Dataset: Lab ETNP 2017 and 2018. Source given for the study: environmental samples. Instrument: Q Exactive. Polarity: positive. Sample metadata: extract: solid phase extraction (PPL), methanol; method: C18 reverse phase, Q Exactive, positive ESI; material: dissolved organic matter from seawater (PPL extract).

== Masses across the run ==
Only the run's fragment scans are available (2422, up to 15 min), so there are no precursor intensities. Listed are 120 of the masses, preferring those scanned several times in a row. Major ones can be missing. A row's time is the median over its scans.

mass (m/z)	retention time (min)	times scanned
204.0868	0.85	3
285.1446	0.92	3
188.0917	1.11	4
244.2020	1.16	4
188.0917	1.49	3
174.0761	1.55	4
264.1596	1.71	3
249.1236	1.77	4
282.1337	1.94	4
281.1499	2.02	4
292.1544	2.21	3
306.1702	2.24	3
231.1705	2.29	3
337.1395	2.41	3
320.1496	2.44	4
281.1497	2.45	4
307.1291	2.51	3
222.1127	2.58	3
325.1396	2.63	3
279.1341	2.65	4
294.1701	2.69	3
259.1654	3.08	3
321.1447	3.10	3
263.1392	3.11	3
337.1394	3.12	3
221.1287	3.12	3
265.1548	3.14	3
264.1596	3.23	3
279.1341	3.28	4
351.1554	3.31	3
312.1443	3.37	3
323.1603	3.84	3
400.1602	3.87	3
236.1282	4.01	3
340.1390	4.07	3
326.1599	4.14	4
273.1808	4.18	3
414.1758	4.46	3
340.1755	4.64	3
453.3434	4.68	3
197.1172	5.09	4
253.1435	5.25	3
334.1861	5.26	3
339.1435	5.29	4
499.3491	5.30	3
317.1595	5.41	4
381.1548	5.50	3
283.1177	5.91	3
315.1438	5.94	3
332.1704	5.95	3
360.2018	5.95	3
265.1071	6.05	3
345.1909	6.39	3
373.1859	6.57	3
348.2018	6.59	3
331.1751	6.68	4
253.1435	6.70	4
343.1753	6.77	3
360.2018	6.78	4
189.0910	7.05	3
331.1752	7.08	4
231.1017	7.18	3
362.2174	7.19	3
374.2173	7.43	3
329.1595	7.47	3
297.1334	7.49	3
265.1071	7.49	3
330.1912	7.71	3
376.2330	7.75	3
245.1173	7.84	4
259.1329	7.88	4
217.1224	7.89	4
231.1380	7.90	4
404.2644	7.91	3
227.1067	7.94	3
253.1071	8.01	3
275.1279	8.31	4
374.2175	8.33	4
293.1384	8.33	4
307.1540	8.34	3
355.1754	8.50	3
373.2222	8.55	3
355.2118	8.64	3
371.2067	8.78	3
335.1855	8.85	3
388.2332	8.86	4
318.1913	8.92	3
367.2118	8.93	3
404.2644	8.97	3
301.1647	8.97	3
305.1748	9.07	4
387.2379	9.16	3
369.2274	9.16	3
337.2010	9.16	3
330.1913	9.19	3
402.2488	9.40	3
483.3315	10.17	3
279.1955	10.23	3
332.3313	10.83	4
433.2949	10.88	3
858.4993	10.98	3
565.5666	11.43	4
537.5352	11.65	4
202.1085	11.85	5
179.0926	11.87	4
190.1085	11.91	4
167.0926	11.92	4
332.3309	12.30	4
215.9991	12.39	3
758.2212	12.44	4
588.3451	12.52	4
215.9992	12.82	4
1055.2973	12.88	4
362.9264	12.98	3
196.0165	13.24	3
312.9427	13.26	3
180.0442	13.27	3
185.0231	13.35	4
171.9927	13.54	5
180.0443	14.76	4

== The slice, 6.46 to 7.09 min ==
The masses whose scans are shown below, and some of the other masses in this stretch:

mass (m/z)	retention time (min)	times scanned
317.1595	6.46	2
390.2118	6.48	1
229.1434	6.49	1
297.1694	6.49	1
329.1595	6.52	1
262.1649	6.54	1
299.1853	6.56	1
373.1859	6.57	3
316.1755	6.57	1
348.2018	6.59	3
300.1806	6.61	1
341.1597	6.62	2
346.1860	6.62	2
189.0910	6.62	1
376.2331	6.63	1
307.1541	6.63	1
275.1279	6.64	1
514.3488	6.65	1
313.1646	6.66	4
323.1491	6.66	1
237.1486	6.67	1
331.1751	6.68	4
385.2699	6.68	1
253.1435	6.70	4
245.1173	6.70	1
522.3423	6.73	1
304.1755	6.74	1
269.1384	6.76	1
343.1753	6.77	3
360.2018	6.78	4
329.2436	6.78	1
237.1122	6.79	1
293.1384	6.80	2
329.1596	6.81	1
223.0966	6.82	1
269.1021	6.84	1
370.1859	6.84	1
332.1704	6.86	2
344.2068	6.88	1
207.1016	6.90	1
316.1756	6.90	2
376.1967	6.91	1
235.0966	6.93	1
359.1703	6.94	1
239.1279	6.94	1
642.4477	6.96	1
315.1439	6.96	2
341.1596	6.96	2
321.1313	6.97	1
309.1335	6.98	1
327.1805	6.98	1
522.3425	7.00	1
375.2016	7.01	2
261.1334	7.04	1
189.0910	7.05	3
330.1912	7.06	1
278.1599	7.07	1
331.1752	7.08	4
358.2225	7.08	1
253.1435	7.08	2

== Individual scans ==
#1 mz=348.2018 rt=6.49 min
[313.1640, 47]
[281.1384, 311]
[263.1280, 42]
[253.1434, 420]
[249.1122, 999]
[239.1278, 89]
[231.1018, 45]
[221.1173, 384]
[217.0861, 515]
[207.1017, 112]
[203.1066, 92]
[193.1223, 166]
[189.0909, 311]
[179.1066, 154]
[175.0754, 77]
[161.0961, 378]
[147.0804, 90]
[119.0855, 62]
C16H30NO7+; most likely C16H26O7 as [M+NH4]+. No structure assigned. (p = 0.98).
Peaks: m/z 119.0855 C9H11+; m/z 147.0804 C10H11O+; m/z 161.0961 C11H13O+; m/z 175.0754 C11H11O2+; m/z 179.1066 C11H15O2+; m/z 189.0909 C12H13O2+; m/z 203.1066 C13H15O2+; m/z 217.0861 C13H13O3+; m/z 221.1173 C13H17O3+; m/z 231.1018 C14H15O3+; m/z 239.1278 C13H19O4+; m/z 249.1122 C14H17O4+; m/z 253.1434 C14H21O4+; m/z 263.1280 C15H19O4+; m/z 281.1384 C15H21O5+; m/z 313.1640 C16H25O6+ (H2O + NH3 lost)

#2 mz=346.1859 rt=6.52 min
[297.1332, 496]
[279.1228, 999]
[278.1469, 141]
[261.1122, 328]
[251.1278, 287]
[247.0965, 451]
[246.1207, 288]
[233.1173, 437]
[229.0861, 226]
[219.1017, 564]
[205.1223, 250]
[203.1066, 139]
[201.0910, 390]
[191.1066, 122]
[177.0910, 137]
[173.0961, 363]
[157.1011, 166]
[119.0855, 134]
C16H28NO7+; most likely C16H24O7 as [M+NH4]+. No structure assigned. (p = 0.99).
Peaks: m/z 119.0855 C9H11+; m/z 157.1011 C12H13+; m/z 173.0961 C12H13O+; m/z 177.0910 C11H13O2+; m/z 201.0910 C13H13O2+; m/z 203.1066 C13H15O2+; m/z 205.1223 C13H17O2+; m/z 219.1017 C13H15O3+; m/z 229.0861 C14H13O3+; m/z 233.1173 C14H17O3+; m/z 247.0965 C14H15O4+; m/z 251.1278 C14H19O4+; m/z 261.1122 C15H17O4+; m/z 279.1228 C15H19O5+; m/z 297.1332 C15H21O6+

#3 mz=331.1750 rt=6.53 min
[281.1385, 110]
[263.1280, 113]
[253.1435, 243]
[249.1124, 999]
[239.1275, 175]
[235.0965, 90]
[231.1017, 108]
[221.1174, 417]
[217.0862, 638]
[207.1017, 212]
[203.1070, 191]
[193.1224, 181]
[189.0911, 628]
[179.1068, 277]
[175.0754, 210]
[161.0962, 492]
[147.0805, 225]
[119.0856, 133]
C16H27O7+; most likely C16H26O7 as [M+H]+. No structure assigned. (p = 0.94).
Peaks: m/z 119.0856 C9H11+; m/z 147.0805 C10H11O+; m/z 161.0962 C11H13O+; m/z 175.0754 C11H11O2+; m/z 179.1068 C11H15O2+; m/z 193.1224 C12H17O2+; m/z 203.1070 C13H15O2+; m/z 217.0862 C13H13O3+; m/z 221.1174 C13H17O3+; m/z 231.1017 C14H15O3+; m/z 235.0965 C13H15O4+; m/z 239.1275 C13H19O4+ (C3H8O3 lost); m/z 249.1124 C14H17O4+; m/z 253.1435 C14H21O4+ (C2H6O3 lost); m/z 263.1280 C15H19O4+; m/z 281.1385 C15H21O5+

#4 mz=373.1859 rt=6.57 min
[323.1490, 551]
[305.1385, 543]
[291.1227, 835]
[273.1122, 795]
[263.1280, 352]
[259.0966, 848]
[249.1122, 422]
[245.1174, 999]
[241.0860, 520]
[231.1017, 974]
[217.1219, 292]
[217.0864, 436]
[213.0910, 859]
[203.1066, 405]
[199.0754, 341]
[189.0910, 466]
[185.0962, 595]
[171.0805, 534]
C18H29O8+; most likely C18H28O8 as [M+H]+. No structure assigned. (p = 0.75).
Peaks: m/z 171.0805 C12H11O+; m/z 185.0962 C13H13O+; m/z 189.0910 C12H13O2+; m/z 199.0754 C13H11O2+; m/z 203.1066 C13H15O2+; m/z 241.0860 C15H13O3+; m/z 245.1174 C15H17O3+; m/z 259.0966 C15H15O4+; m/z 263.1280 C15H19O4+; m/z 273.1122 C16H17O4+; m/z 291.1227 C16H19O5+; m/z 305.1385 C17H21O5+; m/z 323.1490 C17H23O6+

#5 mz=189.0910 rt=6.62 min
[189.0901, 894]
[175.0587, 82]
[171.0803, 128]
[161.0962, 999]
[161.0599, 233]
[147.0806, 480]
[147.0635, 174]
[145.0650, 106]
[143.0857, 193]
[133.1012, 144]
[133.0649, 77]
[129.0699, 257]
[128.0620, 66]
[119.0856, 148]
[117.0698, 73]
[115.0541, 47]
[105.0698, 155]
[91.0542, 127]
Composition C12H13O2+; not identified further. (p = 0.99).
Peaks: m/z 91.0542 C7H7+ (C5H6O2 lost); m/z 105.0698 C8H9+ (C4H4O2 lost); m/z 115.0541 C9H7+ (C3H6O2 lost); m/z 117.0698 C9H9+ (C3H4O2 lost); m/z 119.0856 C9H11+ (C3H2O2 lost); m/z 129.0699 C10H9+ (C2H4O2 lost); m/z 133.0649 C9H9O+ (C3H4O lost); m/z 133.1012 C10H13+ (C2O2 lost); m/z 143.0857 C11H11+ (CH2O2 lost); m/z 145.0650 C10H9O+ (C2H4O lost); m/z 147.0806 C10H11O+ (C2H2O lost); m/z 161.0599 C10H9O2+ (C2H4 lost); m/z 161.0962 C11H13O+ (CO lost); m/z 171.0803 C12H11O+ (H2O lost); m/z 189.0901 C12H13O2+ precursor

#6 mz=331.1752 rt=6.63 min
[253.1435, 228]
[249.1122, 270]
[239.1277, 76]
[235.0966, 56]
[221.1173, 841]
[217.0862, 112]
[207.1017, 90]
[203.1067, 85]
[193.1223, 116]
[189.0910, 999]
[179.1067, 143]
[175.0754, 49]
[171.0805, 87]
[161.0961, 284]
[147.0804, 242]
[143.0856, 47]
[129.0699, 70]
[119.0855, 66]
C16H27O7+; most likely C16H26O7 as [M+H]+. No structure assigned. (p = 0.95).
Peaks: m/z 119.0855 C9H11+; m/z 129.0699 C10H9+; m/z 143.0856 C11H11+; m/z 147.0804 C10H11O+; m/z 161.0961 C11H13O+; m/z 171.0805 C12H11O+; m/z 175.0754 C11H11O2+; m/z 179.1067 C11H15O2+; m/z 193.1223 C12H17O2+; m/z 203.1067 C13H15O2+; m/z 217.0862 C13H13O3+; m/z 221.1173 C13H17O3+; m/z 235.0966 C13H15O4+; m/z 239.1277 C13H19O4+ (C3H8O3 lost); m/z 249.1122 C14H17O4+; m/z 253.1435 C14H21O4+ (C2H6O3 lost)

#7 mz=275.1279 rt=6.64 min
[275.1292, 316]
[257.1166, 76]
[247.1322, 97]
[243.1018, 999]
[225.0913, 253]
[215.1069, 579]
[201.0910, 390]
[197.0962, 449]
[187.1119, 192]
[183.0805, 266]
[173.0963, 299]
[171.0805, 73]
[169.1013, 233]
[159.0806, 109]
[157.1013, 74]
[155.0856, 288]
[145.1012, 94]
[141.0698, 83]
Composition C16H19O4+; not identified further. (p = 1.00).
Peaks: m/z 141.0698 C11H9+; m/z 145.1012 C11H13+; m/z 155.0856 C12H11+; m/z 157.1013 C12H13+; m/z 159.0806 C11H11O+; m/z 169.1013 C13H13+; m/z 171.0805 C12H11O+; m/z 173.0963 C12H13O+; m/z 183.0805 C13H11O+ (C3H8O3 lost); m/z 187.1119 C13H15O+ (C3H4O3 lost); m/z 197.0962 C14H13O+ (C2H6O3 lost); m/z 201.0910 C13H13O2+ (C3H6O2 lost); m/z 215.1069 C14H15O2+ (C2H4O2 lost); m/z 225.0913 C15H13O2+; m/z 243.1018 C15H15O3+ (CH4O lost); m/z 247.1322 C15H19O3+ (CO lost); m/z 257.1166 C16H17O3+ (H2O lost); m/z 275.1292 C16H19O4+ precursor

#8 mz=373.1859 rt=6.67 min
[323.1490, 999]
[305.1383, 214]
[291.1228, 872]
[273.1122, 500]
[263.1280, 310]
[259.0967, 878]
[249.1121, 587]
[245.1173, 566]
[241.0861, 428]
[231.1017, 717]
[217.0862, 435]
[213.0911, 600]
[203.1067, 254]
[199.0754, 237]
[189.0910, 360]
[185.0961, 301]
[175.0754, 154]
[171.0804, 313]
C18H29O8+; most likely C18H28O8 as [M+H]+. No structure assigned. (p = 0.75).
Peaks: m/z 171.0804 C12H11O+; m/z 175.0754 C11H11O2+; m/z 185.0961 C13H13O+; m/z 189.0910 C12H13O2+; m/z 199.0754 C13H11O2+; m/z 203.1067 C13H15O2+; m/z 241.0861 C15H13O3+; m/z 245.1173 C15H17O3+; m/z 259.0967 C15H15O4+; m/z 263.1280 C15H19O4+; m/z 273.1122 C16H17O4+; m/z 291.1228 C16H19O5+; m/z 305.1383 C17H21O5+; m/z 323.1490 C17H23O6+

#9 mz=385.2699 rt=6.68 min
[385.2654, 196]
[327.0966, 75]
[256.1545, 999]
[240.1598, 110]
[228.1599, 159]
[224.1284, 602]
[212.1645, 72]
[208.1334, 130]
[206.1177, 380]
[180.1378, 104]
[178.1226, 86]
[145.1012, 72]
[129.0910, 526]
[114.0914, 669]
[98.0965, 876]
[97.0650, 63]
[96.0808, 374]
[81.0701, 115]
Composition C20H37N2O5+; not identified further. (p = 0.91).
Peaks: m/z 81.0701 C6H9+; m/z 96.0808 C6H10N+; m/z 97.0650 C6H9O+; m/z 98.0965 C6H12N+; m/z 114.0914 C6H12NO+; m/z 129.0910 C7H13O2+; m/z 145.1012 C11H13+; m/z 178.1226 C11H16NO+; m/z 180.1378 C11H18NO+; m/z 206.1177 C12H16NO2+; m/z 208.1334 C12H18NO2+; m/z 212.1645 C12H22NO2+; m/z 224.1284 C12H18NO3+; m/z 228.1599 C12H22NO3+; m/z 240.1598 C13H22NO3+; m/z 256.1545 C13H22NO4+; m/z 385.2654 C20H37N2O5+ precursor

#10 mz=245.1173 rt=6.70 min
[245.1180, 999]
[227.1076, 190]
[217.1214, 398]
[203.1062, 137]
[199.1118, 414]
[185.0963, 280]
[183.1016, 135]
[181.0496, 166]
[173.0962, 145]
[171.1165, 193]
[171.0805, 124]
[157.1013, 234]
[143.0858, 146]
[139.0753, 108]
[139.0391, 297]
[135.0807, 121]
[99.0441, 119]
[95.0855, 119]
Composition C15H17O3+; not identified further. (p = 1.00). Class: Prenol lipids.
Peaks: m/z 95.0855 C7H11+; m/z 99.0441 C5H7O2+; m/z 135.0807 C9H11O+; m/z 139.0391 C7H7O3+; m/z 139.0753 C8H11O2+; m/z 143.0858 C11H11+; m/z 157.1013 C12H13+ (C3H4O3 lost); m/z 171.0805 C12H11O+ (C3H6O2 lost); m/z 171.1165 C13H15+ (C2H2O3 lost); m/z 173.0962 C12H13O+ (C3H4O2 lost); m/z 185.0963 C13H13O+ (C2H4O2 lost); m/z 199.1118 C14H15O+ (CH2O2 lost); m/z 203.1062 C13H15O2+ (C2H2O lost); m/z 217.1214 C14H17O2+ (CO lost); m/z 227.1076 C15H15O2+ (H2O lost); m/z 245.1180 C15H17O3+ precursor

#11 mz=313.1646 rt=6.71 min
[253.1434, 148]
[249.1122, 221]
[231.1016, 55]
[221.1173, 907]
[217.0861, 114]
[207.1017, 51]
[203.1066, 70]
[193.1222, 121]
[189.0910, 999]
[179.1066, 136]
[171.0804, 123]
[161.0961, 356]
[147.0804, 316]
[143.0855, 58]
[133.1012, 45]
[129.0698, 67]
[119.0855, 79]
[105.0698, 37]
C16H25O6+; most likely C16H24O6 as [M+H]+. No structure assigned. (p = 0.97).
Peaks: m/z 119.0855 C9H11+; m/z 129.0698 C10H9+; m/z 133.1012 C10H13+; m/z 143.0855 C11H11+; m/z 147.0804 C10H11O+; m/z 161.0961 C11H13O+; m/z 171.0804 C12H11O+; m/z 179.1066 C11H15O2+; m/z 193.1222 C12H17O2+; m/z 203.1066 C13H15O2+; m/z 207.1017 C12H15O3+; m/z 217.0861 C13H13O3+; m/z 221.1173 C13H17O3+ (C3H8O3 lost); m/z 231.1016 C14H15O3+; m/z 249.1122 C14H17O4+; m/z 253.1434 C14H21O4+ (C2H4O2 lost)

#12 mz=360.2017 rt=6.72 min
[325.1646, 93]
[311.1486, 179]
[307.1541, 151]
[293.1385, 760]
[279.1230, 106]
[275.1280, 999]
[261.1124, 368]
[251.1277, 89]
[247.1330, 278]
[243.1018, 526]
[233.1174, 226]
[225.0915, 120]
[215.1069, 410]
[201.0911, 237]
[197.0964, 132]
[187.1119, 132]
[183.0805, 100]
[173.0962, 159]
C17H30NO7+; most likely C17H26O7 as [M+NH4]+. No structure assigned. (p = 0.99).
Peaks: m/z 173.0962 C12H13O+; m/z 183.0805 C13H11O+; m/z 187.1119 C13H15O+; m/z 197.0964 C14H13O+; m/z 215.1069 C14H15O2+; m/z 233.1174 C14H17O3+; m/z 243.1018 C15H15O3+; m/z 247.1330 C15H19O3+; m/z 251.1277 C14H19O4+; m/z 261.1124 C15H17O4+; m/z 275.1280 C16H19O4+; m/z 279.1230 C15H19O5+; m/z 293.1385 C16H21O5+; m/z 307.1541 C17H23O5+ (2 H2O + NH3 lost); m/z 311.1486 C16H23O6+; m/z 325.1646 C17H25O6+ (H2O + NH3 lost)

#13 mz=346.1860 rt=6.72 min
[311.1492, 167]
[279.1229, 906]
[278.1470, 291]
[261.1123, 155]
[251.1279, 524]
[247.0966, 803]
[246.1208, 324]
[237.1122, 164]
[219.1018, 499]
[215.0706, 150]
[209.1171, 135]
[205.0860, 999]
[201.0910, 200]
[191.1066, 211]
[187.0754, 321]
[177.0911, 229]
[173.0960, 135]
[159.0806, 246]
C16H28NO7+; most likely C16H24O7 as [M+NH4]+. No structure assigned. (p = 0.95).
Peaks: m/z 159.0806 C11H11O+; m/z 173.0960 C12H13O+; m/z 177.0911 C11H13O2+; m/z 187.0754 C12H11O2+; m/z 201.0910 C13H13O2+; m/z 209.1171 C12H17O3+; m/z 215.0706 C13H11O3+; m/z 219.1018 C13H15O3+; m/z 237.1122 C13H17O4+; m/z 247.0966 C14H15O4+; m/z 251.1279 C14H19O4+; m/z 261.1123 C15H17O4+; m/z 279.1229 C15H19O5+; m/z 311.1492 C16H23O6+ (H2O + NH3 lost)

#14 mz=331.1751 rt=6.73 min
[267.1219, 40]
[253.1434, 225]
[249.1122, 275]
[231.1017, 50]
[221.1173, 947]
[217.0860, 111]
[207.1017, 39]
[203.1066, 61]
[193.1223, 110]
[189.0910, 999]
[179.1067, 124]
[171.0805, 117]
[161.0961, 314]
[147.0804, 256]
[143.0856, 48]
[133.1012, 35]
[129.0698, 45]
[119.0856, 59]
C16H27O7+; most likely C16H26O7 as [M+H]+. No structure assigned. (p = 0.95).
Peaks: m/z 119.0856 C9H11+; m/z 129.0698 C10H9+; m/z 143.0856 C11H11+; m/z 147.0804 C10H11O+; m/z 161.0961 C11H13O+; m/z 171.0805 C12H11O+; m/z 179.1067 C11H15O2+; m/z 193.1223 C12H17O2+; m/z 203.1066 C13H15O2+; m/z 217.0860 C13H13O3+; m/z 221.1173 C13H17O3+; m/z 231.1017 C14H15O3+; m/z 249.1122 C14H17O4+; m/z 253.1434 C14H21O4+ (C2H6O3 lost)

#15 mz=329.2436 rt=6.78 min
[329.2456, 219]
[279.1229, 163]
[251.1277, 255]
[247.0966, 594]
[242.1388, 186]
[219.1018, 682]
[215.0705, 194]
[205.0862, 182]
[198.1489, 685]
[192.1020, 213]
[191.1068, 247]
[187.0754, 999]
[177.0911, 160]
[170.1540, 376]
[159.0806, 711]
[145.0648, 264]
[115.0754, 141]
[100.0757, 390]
Composition C17H33N2O4+; not identified further. A better scan would help confirm this. Some main peaks are unassigned, so the spectrum may be mixed.

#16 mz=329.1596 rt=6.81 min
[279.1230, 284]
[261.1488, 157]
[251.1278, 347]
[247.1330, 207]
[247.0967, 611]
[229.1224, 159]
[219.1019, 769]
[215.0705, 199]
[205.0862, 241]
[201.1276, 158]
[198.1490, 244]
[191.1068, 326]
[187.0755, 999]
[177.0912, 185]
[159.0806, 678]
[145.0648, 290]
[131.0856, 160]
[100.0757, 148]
C16H25O7+; most likely C16H24O7 as [M+H]+. No structure assigned. (p = 0.97).
Peaks: m/z 131.0856 C10H11+; m/z 145.0648 C10H9O+; m/z 159.0806 C11H11O+; m/z 177.0912 C11H13O2+; m/z 191.1068 C12H15O2+; m/z 201.1276 C14H17O+; m/z 215.0705 C13H11O3+; m/z 219.1019 C13H15O3+; m/z 229.1224 C15H17O2+; m/z 247.0967 C14H15O4+; m/z 247.1330 C15H19O3+; m/z 251.1278 C14H19O4+ (C2H6O3 lost); m/z 279.1230 C15H19O5+

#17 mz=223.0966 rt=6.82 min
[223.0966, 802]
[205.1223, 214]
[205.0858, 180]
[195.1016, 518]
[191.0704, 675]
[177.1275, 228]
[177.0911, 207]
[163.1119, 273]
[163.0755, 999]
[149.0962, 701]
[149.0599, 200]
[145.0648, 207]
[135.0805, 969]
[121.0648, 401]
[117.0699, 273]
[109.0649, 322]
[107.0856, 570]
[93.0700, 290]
Composition C12H15O4+; not identified further. (p = 1.00).
Peaks: m/z 93.0700 C7H9+; m/z 107.0856 C8H11+; m/z 109.0649 C7H9O+; m/z 117.0699 C9H9+; m/z 121.0648 C8H9O+; m/z 135.0805 C9H11O+ (C3H4O3 lost); m/z 145.0648 C10H9O+ (C2H6O3 lost); m/z 149.0599 C9H9O2+ (C3H6O2 lost); m/z 149.0962 C10H13O+ (C2H2O3 lost); m/z 163.0755 C10H11O2+ (C2H4O2 lost); m/z 177.0911 C11H13O2+ (CH2O2 lost); m/z 191.0704 C11H11O3+ (CH4O lost); m/z 195.1016 C11H15O3+ (CO lost); m/z 205.0858 C12H13O3+ (H2O lost); m/z 223.0966 C12H15O4+ precursor

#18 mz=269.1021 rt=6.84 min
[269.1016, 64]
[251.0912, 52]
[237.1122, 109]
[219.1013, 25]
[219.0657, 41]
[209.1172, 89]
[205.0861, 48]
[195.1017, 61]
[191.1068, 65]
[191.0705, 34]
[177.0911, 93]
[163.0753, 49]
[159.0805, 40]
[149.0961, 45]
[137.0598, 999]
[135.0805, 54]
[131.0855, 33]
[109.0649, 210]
Composition C13H17O6+; not identified further. (p = 1.00).
Peaks: m/z 109.0649 C7H9O+; m/z 135.0805 C9H11O+; m/z 137.0598 C8H9O2+; m/z 149.0961 C10H13O+; m/z 163.0753 C10H11O2+; m/z 177.0911 C11H13O2+ (C2H4O4 lost); m/z 191.1068 C12H15O2+ (CH2O4 lost); m/z 195.1017 C11H15O3+ (C2H2O3 lost); m/z 205.0861 C12H13O3+ (CH2O2 + H2O lost); m/z 219.0657 C12H11O4+; m/z 251.0912 C13H15O5+ (H2O lost); m/z 269.1016 C13H17O6+ precursor

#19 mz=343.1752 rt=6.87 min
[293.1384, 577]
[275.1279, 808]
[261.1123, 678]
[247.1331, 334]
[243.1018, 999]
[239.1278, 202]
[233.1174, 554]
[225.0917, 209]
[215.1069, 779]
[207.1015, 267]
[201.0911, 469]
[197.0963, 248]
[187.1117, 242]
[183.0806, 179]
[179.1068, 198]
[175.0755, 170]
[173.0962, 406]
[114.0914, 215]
Appears at about the same time as scan 12, and together they fit one molecule, C17H26O7, as [M+NH4]+ there and [M+H]+ here. That would make the ion C17H27O7+.
Peaks: m/z 173.0962 C12H13O+; m/z 175.0755 C11H11O2+; m/z 179.1068 C11H15O2+; m/z 183.0806 C13H11O+; m/z 187.1117 C13H15O+; m/z 197.0963 C14H13O+; m/z 207.1015 C12H15O3+; m/z 215.1069 C14H15O2+; m/z 225.0917 C15H13O2+; m/z 233.1174 C14H17O3+; m/z 239.1278 C13H19O4+; m/z 243.1018 C15H15O3+; m/z 247.1331 C15H19O3+; m/z 261.1123 C15H17O4+; m/z 275.1279 C16H19O4+; m/z 293.1384 C16H21O5+

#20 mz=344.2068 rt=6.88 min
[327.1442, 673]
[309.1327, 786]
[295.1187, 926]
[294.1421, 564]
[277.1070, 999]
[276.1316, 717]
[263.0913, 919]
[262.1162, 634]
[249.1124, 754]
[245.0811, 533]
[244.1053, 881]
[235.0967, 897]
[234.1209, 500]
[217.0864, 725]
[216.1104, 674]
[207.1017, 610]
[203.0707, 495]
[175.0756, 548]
Ion formula probably C17H30NO6+. A better scan would help confirm this. Some main peaks are unassigned, so the spectrum may be mixed.

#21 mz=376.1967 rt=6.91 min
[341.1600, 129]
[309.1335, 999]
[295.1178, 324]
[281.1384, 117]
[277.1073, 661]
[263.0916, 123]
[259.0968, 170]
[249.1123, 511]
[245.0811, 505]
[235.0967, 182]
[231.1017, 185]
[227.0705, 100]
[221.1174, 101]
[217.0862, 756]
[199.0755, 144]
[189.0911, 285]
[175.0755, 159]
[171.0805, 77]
C17H30NO8+; most likely C17H26O8 as [M+NH4]+. No structure assigned. (p = 0.98). Class: Carboxylic acids and derivatives.
Peaks: m/z 171.0805 C12H11O+; m/z 175.0755 C11H11O2+; m/z 189.0911 C12H13O2+; m/z 199.0755 C13H11O2+; m/z 231.1017 C14H15O3+; m/z 245.0811 C14H13O4+; m/z 249.1123 C14H17O4+; m/z 259.0968 C15H15O4+; m/z 263.0916 C14H15O5+; m/z 277.1073 C15H17O5+; m/z 281.1384 C15H21O5+; m/z 295.1178 C15H19O6+; m/z 309.1335 C16H21O6+; m/z 341.1600 C17H25O7+ (H2O + NH3 lost)

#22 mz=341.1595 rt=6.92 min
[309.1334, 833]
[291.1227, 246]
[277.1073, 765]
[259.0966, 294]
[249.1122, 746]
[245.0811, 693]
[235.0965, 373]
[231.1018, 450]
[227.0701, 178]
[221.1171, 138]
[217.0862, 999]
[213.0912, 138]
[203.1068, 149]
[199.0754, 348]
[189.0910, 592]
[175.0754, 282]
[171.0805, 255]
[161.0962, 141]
Appears at about the same time as scan 21, and the two masses fit one molecule, C17H26O8, as [M+NH4]+ there and [M+H-H2O]+ here. That would make the ion C17H25O7+.
Peaks: m/z 161.0962 C11H13O+; m/z 171.0805 C12H11O+; m/z 175.0754 C11H11O2+; m/z 189.0910 C12H13O2+; m/z 203.1068 C13H15O2+; m/z 213.0912 C14H13O2+; m/z 221.1171 C13H17O3+; m/z 227.0701 C14H11O3+; m/z 231.1018 C14H15O3+; m/z 235.0965 C13H15O4+; m/z 245.0811 C14H13O4+; m/z 249.1122 C14H17O4+ (C3H8O3 lost); m/z 259.0966 C15H15O4+; m/z 277.1073 C15H17O5+; m/z 291.1227 C16H19O5+; m/z 309.1334 C16H21O6+ (CH4O lost)

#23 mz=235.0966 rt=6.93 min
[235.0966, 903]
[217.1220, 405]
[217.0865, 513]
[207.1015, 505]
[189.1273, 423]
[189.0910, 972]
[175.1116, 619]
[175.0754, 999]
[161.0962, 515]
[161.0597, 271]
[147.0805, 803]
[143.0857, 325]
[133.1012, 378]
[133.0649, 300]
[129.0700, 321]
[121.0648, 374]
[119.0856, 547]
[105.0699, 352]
Composition C13H15O4+; not identified further. (p = 1.00).
Peaks: m/z 105.0699 C8H9+; m/z 119.0856 C9H11+; m/z 121.0648 C8H9O+; m/z 129.0700 C10H9+; m/z 133.0649 C9H9O+; m/z 133.1012 C10H13+; m/z 143.0857 C11H11+ (C2H4O4 lost); m/z 147.0805 C10H11O+ (C3H4O3 lost); m/z 161.0597 C10H9O2+ (C3H6O2 lost); m/z 161.0962 C11H13O+ (C2H2O3 lost); m/z 175.0754 C11H11O2+ (C2H4O2 lost); m/z 189.0910 C12H13O2+ (CH2O2 lost); m/z 207.1015 C12H15O3+ (CO lost); m/z 217.0865 C13H13O3+ (H2O lost); m/z 235.0966 C13H15O4+ precursor

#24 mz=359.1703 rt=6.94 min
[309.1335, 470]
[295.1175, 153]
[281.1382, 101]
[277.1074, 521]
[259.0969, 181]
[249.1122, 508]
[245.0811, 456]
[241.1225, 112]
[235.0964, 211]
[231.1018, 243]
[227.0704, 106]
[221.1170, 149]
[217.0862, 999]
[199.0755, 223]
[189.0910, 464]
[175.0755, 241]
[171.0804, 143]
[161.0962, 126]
Elutes with scan 21, and together they fit one molecule, C17H26O8, as [M+NH4]+ there and [M+H]+ here. So this ion is probably C17H27O8+.
Peaks: m/z 161.0962 C11H13O+; m/z 171.0804 C12H11O+; m/z 175.0755 C11H11O2+; m/z 189.0910 C12H13O2+; m/z 221.1170 C13H17O3+; m/z 227.0704 C14H11O3+; m/z 231.1018 C14H15O3+; m/z 241.1225 C16H17O2+; m/z 245.0811 C14H13O4+; m/z 249.1122 C14H17O4+; m/z 259.0969 C15H15O4+; m/z 277.1074 C15H17O5+; m/z 281.1382 C15H21O5+ (C2H6O3 lost); m/z 295.1175 C15H19O6+; m/z 309.1335 C16H21O6+

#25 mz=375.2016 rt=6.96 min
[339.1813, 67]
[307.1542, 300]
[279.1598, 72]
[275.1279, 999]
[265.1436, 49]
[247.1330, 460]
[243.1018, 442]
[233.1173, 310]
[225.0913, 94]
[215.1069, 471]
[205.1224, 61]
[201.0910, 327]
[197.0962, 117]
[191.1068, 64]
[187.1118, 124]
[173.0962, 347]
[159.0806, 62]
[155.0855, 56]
C18H31O8+; most likely C18H30O8 as [M+H]+. No structure assigned. (p = 0.88).
Peaks: m/z 155.0855 C12H11+; m/z 159.0806 C11H11O+; m/z 173.0962 C12H13O+; m/z 187.1118 C13H15O+; m/z 191.1068 C12H15O2+; m/z 197.0962 C14H13O+; m/z 201.0910 C13H13O2+; m/z 205.1224 C13H17O2+; m/z 243.1018 C15H15O3+; m/z 247.1330 C15H19O3+; m/z 265.1436 C15H21O4+; m/z 275.1279 C16H19O4+; m/z 279.1598 C16H23O4+; m/z 307.1542 C17H23O5+; m/z 339.1813 C18H27O6+ (2 H2O lost)

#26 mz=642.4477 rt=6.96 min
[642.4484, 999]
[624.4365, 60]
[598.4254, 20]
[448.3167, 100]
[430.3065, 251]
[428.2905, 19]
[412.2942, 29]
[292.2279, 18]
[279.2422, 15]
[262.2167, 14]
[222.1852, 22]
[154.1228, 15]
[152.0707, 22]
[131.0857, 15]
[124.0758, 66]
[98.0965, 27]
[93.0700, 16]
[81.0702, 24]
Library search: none. Candidate ion formulas, none certain: C37H60N3O6+ 0.86. Under C37H60N3O6+: assigned ions: 624.4365 C37H58N3O5+, 448.3167 C25H42N3O4+, 430.3065 C25H40N3O3+, 428.2905 C25H38N3O3+, 292.2279 C18H30NO2+, 279.2422 C17H31N2O+, 262.2167 C17H28NO+, 222.1852 C14H24NO+, 154.1228 C9H16NO+, 152.0707 C8H10NO2+, 131.0857 C10H11+, 124.0758 C7H10NO+, 98.0965 C6H12N+, 93.0700 C7H9+, 81.0702 C6H9+. Losses from the precursor: H2O to 624.4365.

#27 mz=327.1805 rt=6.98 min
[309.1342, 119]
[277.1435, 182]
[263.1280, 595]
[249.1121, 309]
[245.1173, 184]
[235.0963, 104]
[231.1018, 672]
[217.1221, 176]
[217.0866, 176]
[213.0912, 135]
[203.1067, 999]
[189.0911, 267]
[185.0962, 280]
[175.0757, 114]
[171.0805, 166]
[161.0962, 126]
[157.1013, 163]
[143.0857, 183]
C17H27O6+; most likely C17H26O6 as [M+H]+. No structure assigned. (p = 0.96).
Peaks: m/z 143.0857 C11H11+; m/z 157.1013 C12H13+; m/z 161.0962 C11H13O+; m/z 171.0805 C12H11O+; m/z 175.0757 C11H11O2+; m/z 213.0912 C14H13O2+; m/z 217.1221 C14H17O2+; m/z 231.1018 C14H15O3+; m/z 245.1173 C15H17O3+; m/z 249.1121 C14H17O4+; m/z 263.1280 C15H19O4+; m/z 277.1435 C16H21O4+

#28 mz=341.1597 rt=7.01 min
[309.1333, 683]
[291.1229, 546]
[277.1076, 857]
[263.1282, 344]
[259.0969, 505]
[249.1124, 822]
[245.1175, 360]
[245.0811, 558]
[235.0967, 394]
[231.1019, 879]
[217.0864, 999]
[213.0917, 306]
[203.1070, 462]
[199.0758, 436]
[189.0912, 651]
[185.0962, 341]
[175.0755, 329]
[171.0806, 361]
Appears at about the same time as scan 21, and together they fit one molecule, C17H26O8, as [M+NH4]+ there and [M+H-H2O]+ here. The ion is then C17H25O7+.
Peaks: m/z 171.0806 C12H11O+; m/z 175.0755 C11H11O2+; m/z 185.0962 C13H13O+; m/z 189.0912 C12H13O2+; m/z 203.1070 C13H15O2+; m/z 213.0917 C14H13O2+; m/z 231.1019 C14H15O3+; m/z 235.0967 C13H15O4+; m/z 245.0811 C14H13O4+; m/z 245.1175 C15H17O3+; m/z 249.1124 C14H17O4+ (C3H8O3 lost); m/z 259.0969 C15H15O4+; m/z 263.1282 C15H19O4+ (C2H6O3 lost); m/z 277.1076 C15H17O5+; m/z 291.1229 C16H19O5+; m/z 309.1333 C16H21O6+ (CH4O lost)

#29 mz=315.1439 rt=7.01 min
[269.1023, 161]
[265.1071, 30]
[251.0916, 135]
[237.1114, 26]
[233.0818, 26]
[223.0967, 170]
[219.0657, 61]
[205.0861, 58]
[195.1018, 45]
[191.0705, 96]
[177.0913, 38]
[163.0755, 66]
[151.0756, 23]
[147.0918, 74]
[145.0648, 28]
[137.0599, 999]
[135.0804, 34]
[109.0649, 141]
C15H23O7+; most likely C15H22O7 as [M+H]+. No structure assigned. (p = 0.72).
Peaks: m/z 109.0649 C7H9O+; m/z 137.0599 C8H9O2+; m/z 163.0755 C10H11O2+; m/z 195.1018 C11H15O3+; m/z 205.0861 C12H13O3+; m/z 219.0657 C12H11O4+; m/z 223.0967 C12H15O4+ (C3H8O3 lost); m/z 251.0916 C13H15O5+; m/z 269.1023 C13H17O6+ (C2H6O lost)

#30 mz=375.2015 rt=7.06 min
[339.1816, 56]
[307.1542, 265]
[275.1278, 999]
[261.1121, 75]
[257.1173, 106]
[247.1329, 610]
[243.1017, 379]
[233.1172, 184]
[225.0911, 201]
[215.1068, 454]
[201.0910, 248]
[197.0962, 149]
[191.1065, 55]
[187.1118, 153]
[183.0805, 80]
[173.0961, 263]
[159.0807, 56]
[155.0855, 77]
C18H31O8+; most likely C18H30O8 as [M+H]+. No structure assigned. (p = 0.88).
Peaks: m/z 155.0855 C12H11+; m/z 159.0807 C11H11O+; m/z 173.0961 C12H13O+; m/z 183.0805 C13H11O+; m/z 187.1118 C13H15O+; m/z 191.1065 C12H15O2+; m/z 197.0962 C14H13O+; m/z 201.0910 C13H13O2+; m/z 243.1017 C15H15O3+; m/z 247.1329 C15H19O3+; m/z 257.1173 C16H17O3+; m/z 261.1121 C15H17O4+; m/z 275.1278 C16H19O4+; m/z 307.1542 C17H23O5+

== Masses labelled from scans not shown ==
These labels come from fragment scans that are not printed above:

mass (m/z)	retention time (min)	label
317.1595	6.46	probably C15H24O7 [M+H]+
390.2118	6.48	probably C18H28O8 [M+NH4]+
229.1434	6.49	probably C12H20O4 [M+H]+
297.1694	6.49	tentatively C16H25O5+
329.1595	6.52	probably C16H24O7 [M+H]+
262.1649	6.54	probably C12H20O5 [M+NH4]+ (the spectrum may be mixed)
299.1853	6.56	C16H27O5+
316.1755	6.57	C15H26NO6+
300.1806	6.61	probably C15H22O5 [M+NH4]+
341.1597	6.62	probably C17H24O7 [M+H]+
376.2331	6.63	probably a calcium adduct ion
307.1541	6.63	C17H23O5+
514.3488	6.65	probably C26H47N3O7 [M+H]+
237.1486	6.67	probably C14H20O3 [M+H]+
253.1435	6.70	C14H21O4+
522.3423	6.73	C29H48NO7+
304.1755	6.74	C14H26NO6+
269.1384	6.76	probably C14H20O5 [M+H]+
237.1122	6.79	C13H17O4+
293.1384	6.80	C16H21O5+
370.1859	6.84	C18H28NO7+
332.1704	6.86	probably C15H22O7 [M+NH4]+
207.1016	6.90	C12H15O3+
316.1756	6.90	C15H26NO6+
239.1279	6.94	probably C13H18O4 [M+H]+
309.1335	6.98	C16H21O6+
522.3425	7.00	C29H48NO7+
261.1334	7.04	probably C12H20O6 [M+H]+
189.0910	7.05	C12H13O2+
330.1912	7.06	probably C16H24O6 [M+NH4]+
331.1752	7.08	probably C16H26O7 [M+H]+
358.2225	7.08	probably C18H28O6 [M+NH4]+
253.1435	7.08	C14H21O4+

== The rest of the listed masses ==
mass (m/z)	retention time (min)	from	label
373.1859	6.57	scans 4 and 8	probably C18H28O8 [M+H]+
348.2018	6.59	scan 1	probably C16H26O7 [M+NH4]+
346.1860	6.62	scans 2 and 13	probably C16H24O7 [M+NH4]+
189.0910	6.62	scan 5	C12H13O2+
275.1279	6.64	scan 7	C16H19O4+
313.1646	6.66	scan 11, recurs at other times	probably C16H24O6 [M+H]+ (perhaps background, or a peak's tail)
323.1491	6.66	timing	probably [M+H-H2O]+ of the molecule that gives 341.1597 (C17H24O7)
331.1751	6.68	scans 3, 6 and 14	probably C16H26O7 [M+H]+
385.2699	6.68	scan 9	C20H37N2O5+
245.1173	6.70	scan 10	C15H17O3+
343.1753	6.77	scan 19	probably C17H26O7 [M+H]+
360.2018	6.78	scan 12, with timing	probably [M+NH4]+ of the molecule that gives 343.1753 (C17H26O7)
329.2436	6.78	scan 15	probably C17H33N2O4+ (the spectrum may be mixed)
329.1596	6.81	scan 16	probably C16H24O7 [M+H]+
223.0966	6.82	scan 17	C12H15O4+
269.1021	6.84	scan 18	C13H17O6+
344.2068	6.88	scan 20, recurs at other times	tentatively C17H30NO6+ (the spectrum may be mixed) (perhaps background, or a peak's tail)
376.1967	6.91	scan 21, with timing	probably [M+NH4]+ of the molecule that gives 359.1703 (C17H26O8)
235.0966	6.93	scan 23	C13H15O4+
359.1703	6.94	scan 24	probably C17H26O8 [M+H]+
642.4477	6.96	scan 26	unlabelled
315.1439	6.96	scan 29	probably C15H22O7 [M+H]+
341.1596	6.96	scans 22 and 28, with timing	probably [M+H-H2O]+ of the molecule that gives 359.1703 (C17H26O8)
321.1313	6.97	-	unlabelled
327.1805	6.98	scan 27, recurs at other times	probably C17H26O6 [M+H]+ (perhaps background, or a peak's tail)
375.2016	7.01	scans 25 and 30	probably C18H30O8 [M+H]+
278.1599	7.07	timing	probably [M+NH4]+ of the molecule that gives 261.1334 (C12H20O6)

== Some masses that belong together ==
- At 6.62 min, 2 masses probably come from one molecule, C17H24O7: 341.1597 [M+H]+ and 323.1491 [M+H-H2O]+.
- At 6.77 min, 2 masses probably come from one molecule, C17H26O7: 343.1753 [M+H]+ and 360.2018 [M+NH4]+.
- At 6.94 min, 3 masses probably come from one molecule, C17H26O8: 359.1703 [M+H]+, 376.1967 [M+NH4]+ and 341.1596 [M+H-H2O]+.
- At 7.04 min, 2 masses probably come from one molecule, C12H20O6: 261.1334 [M+H]+ and 278.1599 [M+NH4]+.